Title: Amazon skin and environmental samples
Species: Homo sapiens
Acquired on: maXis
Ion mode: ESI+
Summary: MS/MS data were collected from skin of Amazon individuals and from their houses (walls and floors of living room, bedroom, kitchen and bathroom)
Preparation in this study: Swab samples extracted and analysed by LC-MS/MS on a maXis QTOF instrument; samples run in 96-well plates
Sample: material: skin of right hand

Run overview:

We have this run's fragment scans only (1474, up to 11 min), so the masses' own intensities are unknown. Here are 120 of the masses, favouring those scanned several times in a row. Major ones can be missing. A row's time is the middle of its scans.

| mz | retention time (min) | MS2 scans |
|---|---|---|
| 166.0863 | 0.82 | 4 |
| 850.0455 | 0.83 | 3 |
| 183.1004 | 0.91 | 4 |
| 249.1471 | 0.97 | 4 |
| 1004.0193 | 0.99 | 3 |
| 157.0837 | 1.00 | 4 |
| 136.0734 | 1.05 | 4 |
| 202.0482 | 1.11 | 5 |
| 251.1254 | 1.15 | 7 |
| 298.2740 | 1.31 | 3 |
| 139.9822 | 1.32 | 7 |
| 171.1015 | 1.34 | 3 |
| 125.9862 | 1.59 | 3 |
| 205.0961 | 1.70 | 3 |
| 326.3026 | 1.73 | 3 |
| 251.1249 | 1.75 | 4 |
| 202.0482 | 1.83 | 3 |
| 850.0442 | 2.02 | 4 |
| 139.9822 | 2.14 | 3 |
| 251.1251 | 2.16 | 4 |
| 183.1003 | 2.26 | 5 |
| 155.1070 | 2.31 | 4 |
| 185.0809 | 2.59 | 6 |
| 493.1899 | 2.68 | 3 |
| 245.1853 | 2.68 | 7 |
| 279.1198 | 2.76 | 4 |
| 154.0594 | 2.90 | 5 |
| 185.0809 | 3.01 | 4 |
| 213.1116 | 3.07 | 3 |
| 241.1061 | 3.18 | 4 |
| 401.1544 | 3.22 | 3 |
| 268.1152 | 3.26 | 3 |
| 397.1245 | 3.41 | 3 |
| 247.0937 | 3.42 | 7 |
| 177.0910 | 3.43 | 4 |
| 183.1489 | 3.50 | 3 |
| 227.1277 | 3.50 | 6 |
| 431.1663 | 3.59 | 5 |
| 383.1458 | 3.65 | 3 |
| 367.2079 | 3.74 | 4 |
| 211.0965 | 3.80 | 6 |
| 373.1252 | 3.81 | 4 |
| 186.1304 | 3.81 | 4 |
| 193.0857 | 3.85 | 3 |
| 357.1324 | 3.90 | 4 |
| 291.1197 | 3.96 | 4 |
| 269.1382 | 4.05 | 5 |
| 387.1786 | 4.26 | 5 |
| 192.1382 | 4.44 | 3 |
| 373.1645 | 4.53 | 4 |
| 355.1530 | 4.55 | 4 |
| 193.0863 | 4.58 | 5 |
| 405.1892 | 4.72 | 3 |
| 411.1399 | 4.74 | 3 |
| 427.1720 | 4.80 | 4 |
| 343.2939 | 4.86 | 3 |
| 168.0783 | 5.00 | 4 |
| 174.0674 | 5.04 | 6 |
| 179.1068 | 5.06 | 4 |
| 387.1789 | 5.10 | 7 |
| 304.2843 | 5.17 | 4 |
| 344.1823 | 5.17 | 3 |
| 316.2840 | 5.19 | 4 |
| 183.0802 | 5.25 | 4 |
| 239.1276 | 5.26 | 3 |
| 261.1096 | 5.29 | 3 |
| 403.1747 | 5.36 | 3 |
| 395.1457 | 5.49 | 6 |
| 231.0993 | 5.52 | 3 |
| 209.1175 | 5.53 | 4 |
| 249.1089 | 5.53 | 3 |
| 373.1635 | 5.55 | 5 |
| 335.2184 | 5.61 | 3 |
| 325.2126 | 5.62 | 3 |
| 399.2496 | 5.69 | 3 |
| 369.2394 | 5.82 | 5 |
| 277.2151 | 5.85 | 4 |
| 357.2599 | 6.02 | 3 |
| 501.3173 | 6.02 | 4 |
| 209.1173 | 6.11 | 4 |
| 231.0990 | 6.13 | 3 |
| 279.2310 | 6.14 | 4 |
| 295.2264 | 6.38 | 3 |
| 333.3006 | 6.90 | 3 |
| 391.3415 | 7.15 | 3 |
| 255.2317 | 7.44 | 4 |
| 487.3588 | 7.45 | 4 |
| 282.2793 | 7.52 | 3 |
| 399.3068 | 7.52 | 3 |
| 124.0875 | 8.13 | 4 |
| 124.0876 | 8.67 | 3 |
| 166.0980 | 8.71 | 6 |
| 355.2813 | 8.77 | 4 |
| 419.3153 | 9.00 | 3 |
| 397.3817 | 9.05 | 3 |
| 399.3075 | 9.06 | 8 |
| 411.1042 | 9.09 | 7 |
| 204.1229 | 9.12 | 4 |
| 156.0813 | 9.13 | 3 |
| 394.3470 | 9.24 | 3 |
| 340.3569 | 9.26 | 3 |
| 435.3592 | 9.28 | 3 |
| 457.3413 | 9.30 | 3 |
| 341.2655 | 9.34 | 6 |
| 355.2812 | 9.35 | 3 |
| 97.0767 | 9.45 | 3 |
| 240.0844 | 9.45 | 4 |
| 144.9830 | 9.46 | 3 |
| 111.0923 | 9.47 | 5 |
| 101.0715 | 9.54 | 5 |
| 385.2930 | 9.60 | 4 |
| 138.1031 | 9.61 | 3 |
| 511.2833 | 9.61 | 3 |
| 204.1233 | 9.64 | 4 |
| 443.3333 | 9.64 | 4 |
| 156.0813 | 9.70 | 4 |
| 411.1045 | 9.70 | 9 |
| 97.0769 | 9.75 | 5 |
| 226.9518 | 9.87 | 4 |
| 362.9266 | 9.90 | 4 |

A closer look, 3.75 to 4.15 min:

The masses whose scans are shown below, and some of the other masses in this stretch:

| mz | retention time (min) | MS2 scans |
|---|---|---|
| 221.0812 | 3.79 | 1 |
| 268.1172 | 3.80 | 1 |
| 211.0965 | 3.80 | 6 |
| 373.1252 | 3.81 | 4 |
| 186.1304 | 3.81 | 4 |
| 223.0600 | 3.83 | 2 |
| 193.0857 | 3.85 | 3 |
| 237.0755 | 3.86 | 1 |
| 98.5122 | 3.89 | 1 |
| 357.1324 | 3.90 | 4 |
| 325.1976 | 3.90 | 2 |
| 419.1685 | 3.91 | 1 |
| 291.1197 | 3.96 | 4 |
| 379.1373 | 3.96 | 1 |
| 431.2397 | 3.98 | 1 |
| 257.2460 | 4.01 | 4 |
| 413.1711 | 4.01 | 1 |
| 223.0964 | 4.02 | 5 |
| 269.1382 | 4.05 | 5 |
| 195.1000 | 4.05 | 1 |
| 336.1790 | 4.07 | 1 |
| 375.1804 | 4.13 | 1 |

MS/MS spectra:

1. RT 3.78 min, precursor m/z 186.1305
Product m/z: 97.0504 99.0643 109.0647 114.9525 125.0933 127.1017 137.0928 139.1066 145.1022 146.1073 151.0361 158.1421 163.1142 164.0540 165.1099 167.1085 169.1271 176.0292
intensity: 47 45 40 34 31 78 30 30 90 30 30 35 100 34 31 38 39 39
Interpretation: Fragments with one fitting formula: 145.1022 C11H13+.

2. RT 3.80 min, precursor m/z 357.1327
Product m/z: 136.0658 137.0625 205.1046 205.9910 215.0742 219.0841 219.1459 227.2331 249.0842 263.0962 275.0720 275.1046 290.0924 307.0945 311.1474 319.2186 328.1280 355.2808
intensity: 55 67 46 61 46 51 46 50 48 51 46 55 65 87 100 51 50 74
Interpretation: Best ion formula, uncertain: C20H21O6+. This scan alone may not settle the call. Much of the strong signal is not assigned to this ion.

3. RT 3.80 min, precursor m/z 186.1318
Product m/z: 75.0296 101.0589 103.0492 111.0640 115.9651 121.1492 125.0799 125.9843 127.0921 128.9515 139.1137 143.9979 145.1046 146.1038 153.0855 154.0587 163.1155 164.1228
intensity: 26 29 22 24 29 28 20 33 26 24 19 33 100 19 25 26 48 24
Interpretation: No annotation.

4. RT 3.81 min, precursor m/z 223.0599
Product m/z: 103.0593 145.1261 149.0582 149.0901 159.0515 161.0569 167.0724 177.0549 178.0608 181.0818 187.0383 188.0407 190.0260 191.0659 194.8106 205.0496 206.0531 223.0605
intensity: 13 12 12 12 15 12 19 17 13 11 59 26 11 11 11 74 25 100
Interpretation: Composition C11H11O5+; not identified further.

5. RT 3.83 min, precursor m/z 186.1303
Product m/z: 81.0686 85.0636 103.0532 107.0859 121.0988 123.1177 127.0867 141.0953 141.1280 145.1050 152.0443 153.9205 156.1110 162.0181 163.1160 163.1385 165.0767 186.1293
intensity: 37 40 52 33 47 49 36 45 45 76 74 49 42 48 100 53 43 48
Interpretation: Fragments with one fitting formula: 123.1177 C9H15+.

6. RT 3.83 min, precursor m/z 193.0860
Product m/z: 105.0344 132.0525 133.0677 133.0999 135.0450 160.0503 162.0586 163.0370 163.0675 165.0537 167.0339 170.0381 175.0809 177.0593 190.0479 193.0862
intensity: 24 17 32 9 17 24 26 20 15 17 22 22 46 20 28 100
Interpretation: Best ion formula, uncertain: C11H13O3+. Much of the strong signal is not assigned to this ion.

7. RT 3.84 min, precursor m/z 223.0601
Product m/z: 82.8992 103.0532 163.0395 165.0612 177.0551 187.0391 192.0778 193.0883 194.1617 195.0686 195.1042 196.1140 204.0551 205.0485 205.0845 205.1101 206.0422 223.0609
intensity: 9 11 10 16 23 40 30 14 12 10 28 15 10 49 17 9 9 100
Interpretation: Likely formula C11H10O5 ([M+H]+, ion C11H11O5+).

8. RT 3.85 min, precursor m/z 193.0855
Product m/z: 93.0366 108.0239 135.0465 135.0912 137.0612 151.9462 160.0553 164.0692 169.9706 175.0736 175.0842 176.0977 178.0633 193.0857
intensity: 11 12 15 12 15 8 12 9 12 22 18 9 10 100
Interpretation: Best ion formula, uncertain: C11H13O3+. This scan alone may not settle the call.

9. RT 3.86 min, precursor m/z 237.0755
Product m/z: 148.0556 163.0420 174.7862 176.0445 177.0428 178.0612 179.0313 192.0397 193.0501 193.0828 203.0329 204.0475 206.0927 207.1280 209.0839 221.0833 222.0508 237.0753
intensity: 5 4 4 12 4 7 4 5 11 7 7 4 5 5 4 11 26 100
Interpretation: Composition C12H13O5+; not identified further.

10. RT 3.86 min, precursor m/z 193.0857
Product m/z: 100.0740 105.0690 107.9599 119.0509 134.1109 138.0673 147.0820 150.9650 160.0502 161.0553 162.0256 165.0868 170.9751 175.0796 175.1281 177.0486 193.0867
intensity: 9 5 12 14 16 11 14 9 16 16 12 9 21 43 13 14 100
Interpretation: Best ion formula, uncertain: C11H13O3+. Much of the strong signal is not assigned to this ion.

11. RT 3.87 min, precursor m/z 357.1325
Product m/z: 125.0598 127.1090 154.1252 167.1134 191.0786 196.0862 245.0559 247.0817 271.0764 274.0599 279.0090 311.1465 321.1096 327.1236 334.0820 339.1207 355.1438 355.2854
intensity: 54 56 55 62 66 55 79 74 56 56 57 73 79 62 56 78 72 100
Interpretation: Best ion formula, uncertain: C20H21O6+. This scan alone may not settle the call. Much of the strong signal is not assigned to this ion.

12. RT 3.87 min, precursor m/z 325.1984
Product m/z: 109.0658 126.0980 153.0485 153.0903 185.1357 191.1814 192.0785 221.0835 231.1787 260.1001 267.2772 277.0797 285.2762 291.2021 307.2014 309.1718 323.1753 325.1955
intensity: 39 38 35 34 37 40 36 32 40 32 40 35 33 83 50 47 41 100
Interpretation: Fragments with one fitting formula: 109.0658 C7H9O+.

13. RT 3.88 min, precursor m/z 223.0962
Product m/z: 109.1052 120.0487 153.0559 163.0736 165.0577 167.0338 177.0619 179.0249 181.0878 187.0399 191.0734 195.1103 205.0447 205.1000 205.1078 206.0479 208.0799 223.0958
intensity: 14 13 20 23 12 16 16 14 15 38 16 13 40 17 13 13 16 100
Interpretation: Best ion formula, uncertain: C12H15O4+. Much of the strong signal is not assigned to this ion.

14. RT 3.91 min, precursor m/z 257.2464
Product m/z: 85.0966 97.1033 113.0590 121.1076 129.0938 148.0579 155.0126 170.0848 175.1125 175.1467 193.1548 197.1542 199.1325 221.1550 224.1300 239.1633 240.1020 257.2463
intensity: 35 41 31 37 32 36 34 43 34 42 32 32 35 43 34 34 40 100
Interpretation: Best ion formula, uncertain: C16H33O2+. This scan alone may not settle the call. Much of the strong signal is not assigned to this ion.

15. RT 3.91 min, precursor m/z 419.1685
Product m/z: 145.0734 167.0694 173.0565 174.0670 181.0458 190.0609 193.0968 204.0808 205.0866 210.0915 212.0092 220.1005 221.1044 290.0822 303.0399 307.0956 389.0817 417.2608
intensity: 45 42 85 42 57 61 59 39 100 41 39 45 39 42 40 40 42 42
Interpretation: Composition C22H27O8+; not identified further. This scan alone may not settle the call. Much of the strong signal is not assigned to this ion.

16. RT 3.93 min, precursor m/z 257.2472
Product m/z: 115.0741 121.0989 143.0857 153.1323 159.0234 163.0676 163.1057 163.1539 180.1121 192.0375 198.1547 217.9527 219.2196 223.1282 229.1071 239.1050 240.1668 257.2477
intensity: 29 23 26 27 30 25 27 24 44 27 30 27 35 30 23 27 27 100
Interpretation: Best ion formula, uncertain: C16H33O2+. This scan alone may not settle the call. Much of the strong signal is not assigned to this ion.

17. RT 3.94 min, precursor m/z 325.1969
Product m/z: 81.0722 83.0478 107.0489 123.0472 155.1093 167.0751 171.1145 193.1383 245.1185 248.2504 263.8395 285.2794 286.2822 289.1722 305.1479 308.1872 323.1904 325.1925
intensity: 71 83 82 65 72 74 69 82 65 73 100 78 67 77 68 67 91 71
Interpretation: Best ion formula, uncertain: C16H30NaO5+. This scan alone may not settle the call. Much of the strong signal is not assigned to this ion.

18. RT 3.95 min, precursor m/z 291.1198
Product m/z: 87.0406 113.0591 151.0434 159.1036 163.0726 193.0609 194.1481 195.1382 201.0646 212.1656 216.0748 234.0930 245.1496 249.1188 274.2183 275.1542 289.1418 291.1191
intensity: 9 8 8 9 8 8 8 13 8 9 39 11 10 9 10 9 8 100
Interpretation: Best ion formula, uncertain: C14H20NaO5+. This scan alone may not settle the call.

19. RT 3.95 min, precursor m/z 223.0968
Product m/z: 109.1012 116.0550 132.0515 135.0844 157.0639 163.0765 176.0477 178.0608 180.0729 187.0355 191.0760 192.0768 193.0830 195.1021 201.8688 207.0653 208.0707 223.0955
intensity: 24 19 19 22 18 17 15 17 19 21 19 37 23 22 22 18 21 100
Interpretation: Composition C12H15O4+; not identified further.

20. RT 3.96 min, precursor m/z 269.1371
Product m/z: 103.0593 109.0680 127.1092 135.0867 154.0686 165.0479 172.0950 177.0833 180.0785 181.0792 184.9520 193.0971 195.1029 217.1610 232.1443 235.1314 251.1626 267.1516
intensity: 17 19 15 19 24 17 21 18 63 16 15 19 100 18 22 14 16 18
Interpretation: Best ion formula, uncertain: C14H21O5+. This scan alone may not settle the call. Much of the strong signal is not assigned to this ion.

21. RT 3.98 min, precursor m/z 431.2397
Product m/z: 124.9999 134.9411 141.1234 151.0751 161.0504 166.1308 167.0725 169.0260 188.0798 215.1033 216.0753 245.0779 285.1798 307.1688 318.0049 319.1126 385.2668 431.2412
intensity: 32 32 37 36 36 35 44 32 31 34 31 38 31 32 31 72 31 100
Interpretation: Mass differences fit C6H10O4 to 285.1798.

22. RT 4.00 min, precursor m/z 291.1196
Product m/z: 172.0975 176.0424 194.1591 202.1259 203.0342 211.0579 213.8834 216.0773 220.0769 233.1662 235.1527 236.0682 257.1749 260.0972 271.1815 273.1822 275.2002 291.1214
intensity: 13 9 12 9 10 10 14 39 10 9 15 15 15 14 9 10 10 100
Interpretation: Best ion formula, uncertain: C14H20NaO5+. This scan alone may not settle the call.

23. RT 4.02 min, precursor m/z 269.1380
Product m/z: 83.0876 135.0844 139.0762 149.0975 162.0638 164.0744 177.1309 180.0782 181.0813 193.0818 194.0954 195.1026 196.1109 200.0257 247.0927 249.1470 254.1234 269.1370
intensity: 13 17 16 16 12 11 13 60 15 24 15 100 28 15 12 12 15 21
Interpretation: Best ion formula, uncertain: C14H21O5+. This scan alone may not settle the call.

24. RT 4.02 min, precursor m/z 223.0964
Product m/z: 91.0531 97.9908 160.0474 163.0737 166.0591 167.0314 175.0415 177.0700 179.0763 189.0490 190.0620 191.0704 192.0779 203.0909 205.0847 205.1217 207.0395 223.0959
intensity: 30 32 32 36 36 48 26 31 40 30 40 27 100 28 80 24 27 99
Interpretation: Composition C12H15O4+; not identified further.

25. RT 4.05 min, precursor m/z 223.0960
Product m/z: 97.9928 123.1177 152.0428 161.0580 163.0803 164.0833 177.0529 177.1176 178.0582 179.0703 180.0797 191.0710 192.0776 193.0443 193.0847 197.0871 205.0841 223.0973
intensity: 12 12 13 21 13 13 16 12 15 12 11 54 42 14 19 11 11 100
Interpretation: Composition C12H15O4+; not identified further.

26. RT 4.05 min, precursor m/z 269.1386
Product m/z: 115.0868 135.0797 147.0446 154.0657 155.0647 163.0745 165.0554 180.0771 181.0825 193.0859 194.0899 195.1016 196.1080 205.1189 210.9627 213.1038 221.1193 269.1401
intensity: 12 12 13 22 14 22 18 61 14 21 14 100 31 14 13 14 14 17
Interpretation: Likely formula C14H20O5 ([M+H]+, ion C14H21O5+).
Possible structures for C14H20O5 [M+H]+ (probability): ethyl 2-(3,4,5-trimethoxyphenyl)propanoate, CCOC(=O)C(C)c1cc(OC)c(OC)c(OC)c1 0.18 | methyl 3-(2,3,4-trimethoxyphenyl)butanoate, COC(=O)CC(C)c1ccc(OC)c(OC)c1OC 0.06 | other 0.76
Peaks: 269.1401 = C14H21O5+ precursor | 195.1016 = C11H15O3+ loss of C3H6O2 | 193.0859 = C11H13O3+ loss of C3H8O2 | 180.0771 = C10H12O3+• | 165.0554 = C9H9O3+ loss of C5H12O2 | 163.0745 = C10H11O2+ loss of C4H10O3 | 147.0446 = C9H7O2+ | 135.0797 = C9H11O+ loss of C5H10O4

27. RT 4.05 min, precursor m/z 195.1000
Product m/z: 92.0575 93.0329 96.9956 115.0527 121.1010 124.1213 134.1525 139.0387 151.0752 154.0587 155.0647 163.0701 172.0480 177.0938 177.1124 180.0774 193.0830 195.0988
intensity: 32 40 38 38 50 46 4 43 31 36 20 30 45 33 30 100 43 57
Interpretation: Best ion formula, uncertain: C9H16NaO3+. This scan alone may not settle the call.

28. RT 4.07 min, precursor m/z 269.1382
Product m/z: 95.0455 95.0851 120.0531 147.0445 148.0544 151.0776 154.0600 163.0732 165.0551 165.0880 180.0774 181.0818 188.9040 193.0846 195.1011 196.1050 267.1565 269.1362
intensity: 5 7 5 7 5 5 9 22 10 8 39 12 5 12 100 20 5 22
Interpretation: Likely formula C14H20O5 ([M+H]+, ion C14H21O5+).
Possible structures for C14H20O5 [M+H]+ (probability): ethyl 2-(3,4,5-trimethoxyphenyl)propanoate, CCOC(=O)C(C)c1cc(OC)c(OC)c(OC)c1 0.10 | ethyl 2-(2,3,5-trimethoxyphenyl)propanoate, CCOC(=O)C(C)c1cc(OC)cc(OC)c1OC 0.03 | other 0.87
Peaks: 269.1362 = C14H21O5+ precursor | 195.1011 = C11H15O3+ loss of C3H6O2 | 180.0774 = C10H12O3+• | 165.0551 = C9H9O3+ loss of C5H12O2 | 147.0445 = C9H7O2+ | 95.0851 = C7H11+ loss of C7H10O5

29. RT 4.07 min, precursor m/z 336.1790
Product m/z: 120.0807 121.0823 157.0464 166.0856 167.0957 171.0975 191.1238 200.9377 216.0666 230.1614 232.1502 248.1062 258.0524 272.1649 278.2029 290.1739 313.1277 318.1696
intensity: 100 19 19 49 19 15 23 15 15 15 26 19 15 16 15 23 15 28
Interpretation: Mass differences fit H2O to 318.1696, CH2O2 to 290.1739. Fragments with one fitting formula: 120.0807 C8H10N+. Often a marker: 120.0807 (phenylalanine immonium); isomers are possible.

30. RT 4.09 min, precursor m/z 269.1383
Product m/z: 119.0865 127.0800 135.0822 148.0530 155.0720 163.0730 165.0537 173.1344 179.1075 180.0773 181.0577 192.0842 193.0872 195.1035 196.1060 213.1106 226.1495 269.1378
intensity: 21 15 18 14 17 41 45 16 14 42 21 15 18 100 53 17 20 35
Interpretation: Best ion formula, uncertain: C14H21O5+. This scan alone may not settle the call. Much of the strong signal is not assigned to this ion.

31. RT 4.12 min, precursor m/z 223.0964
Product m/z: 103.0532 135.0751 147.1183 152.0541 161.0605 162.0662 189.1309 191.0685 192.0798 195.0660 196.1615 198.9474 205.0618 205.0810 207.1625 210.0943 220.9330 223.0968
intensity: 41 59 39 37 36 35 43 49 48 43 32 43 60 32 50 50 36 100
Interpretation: Best ion formula, uncertain: C12H15O4+. Much of the strong signal is not assigned to this ion.

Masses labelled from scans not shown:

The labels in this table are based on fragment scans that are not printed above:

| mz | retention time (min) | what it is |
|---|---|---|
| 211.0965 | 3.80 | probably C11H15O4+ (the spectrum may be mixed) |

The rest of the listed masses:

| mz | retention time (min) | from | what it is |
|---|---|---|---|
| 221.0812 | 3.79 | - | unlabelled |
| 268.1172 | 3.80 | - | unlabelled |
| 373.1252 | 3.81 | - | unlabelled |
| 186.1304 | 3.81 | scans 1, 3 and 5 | unlabelled |
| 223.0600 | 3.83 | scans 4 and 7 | probably C11H10O5 [M+H]+ |
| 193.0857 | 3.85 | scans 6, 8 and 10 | tentatively C11H13O3+ (the spectrum may be mixed) |
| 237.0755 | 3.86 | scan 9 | probably C12H13O5+ |
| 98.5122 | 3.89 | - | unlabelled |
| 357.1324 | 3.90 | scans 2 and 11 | tentatively C20H21O6+ (the spectrum may be mixed) |
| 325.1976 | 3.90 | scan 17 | tentatively C16H30NaO5+ (the spectrum may be mixed) |
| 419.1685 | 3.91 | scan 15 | probably C22H27O8+ (the spectrum may be mixed) |
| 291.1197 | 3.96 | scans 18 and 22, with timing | probably [M+Na]+ of the molecule that gives 269.1382 (C14H20O5) |
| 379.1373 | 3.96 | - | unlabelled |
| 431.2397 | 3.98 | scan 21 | unlabelled |
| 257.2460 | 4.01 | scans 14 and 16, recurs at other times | tentatively C16H33O2+ (the spectrum may be mixed) (perhaps background, or a peak's tail) |
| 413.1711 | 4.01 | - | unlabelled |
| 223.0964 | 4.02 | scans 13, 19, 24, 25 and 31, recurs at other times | tentatively C12H15O4+ (the spectrum may be mixed) (perhaps background, or a peak's tail) |
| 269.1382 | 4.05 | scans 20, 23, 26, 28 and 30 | probably C14H20O5 [M+H]+ |
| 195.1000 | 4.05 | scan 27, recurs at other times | tentatively C9H16NaO3+ (perhaps background, or a peak's tail) |
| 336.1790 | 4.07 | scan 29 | unlabelled |
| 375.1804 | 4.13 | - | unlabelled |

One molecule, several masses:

- At 4.05 min, 2 masses probably come from one molecule, C14H20O5: 269.1382 [M+H]+ and 291.1197 [M+Na]+.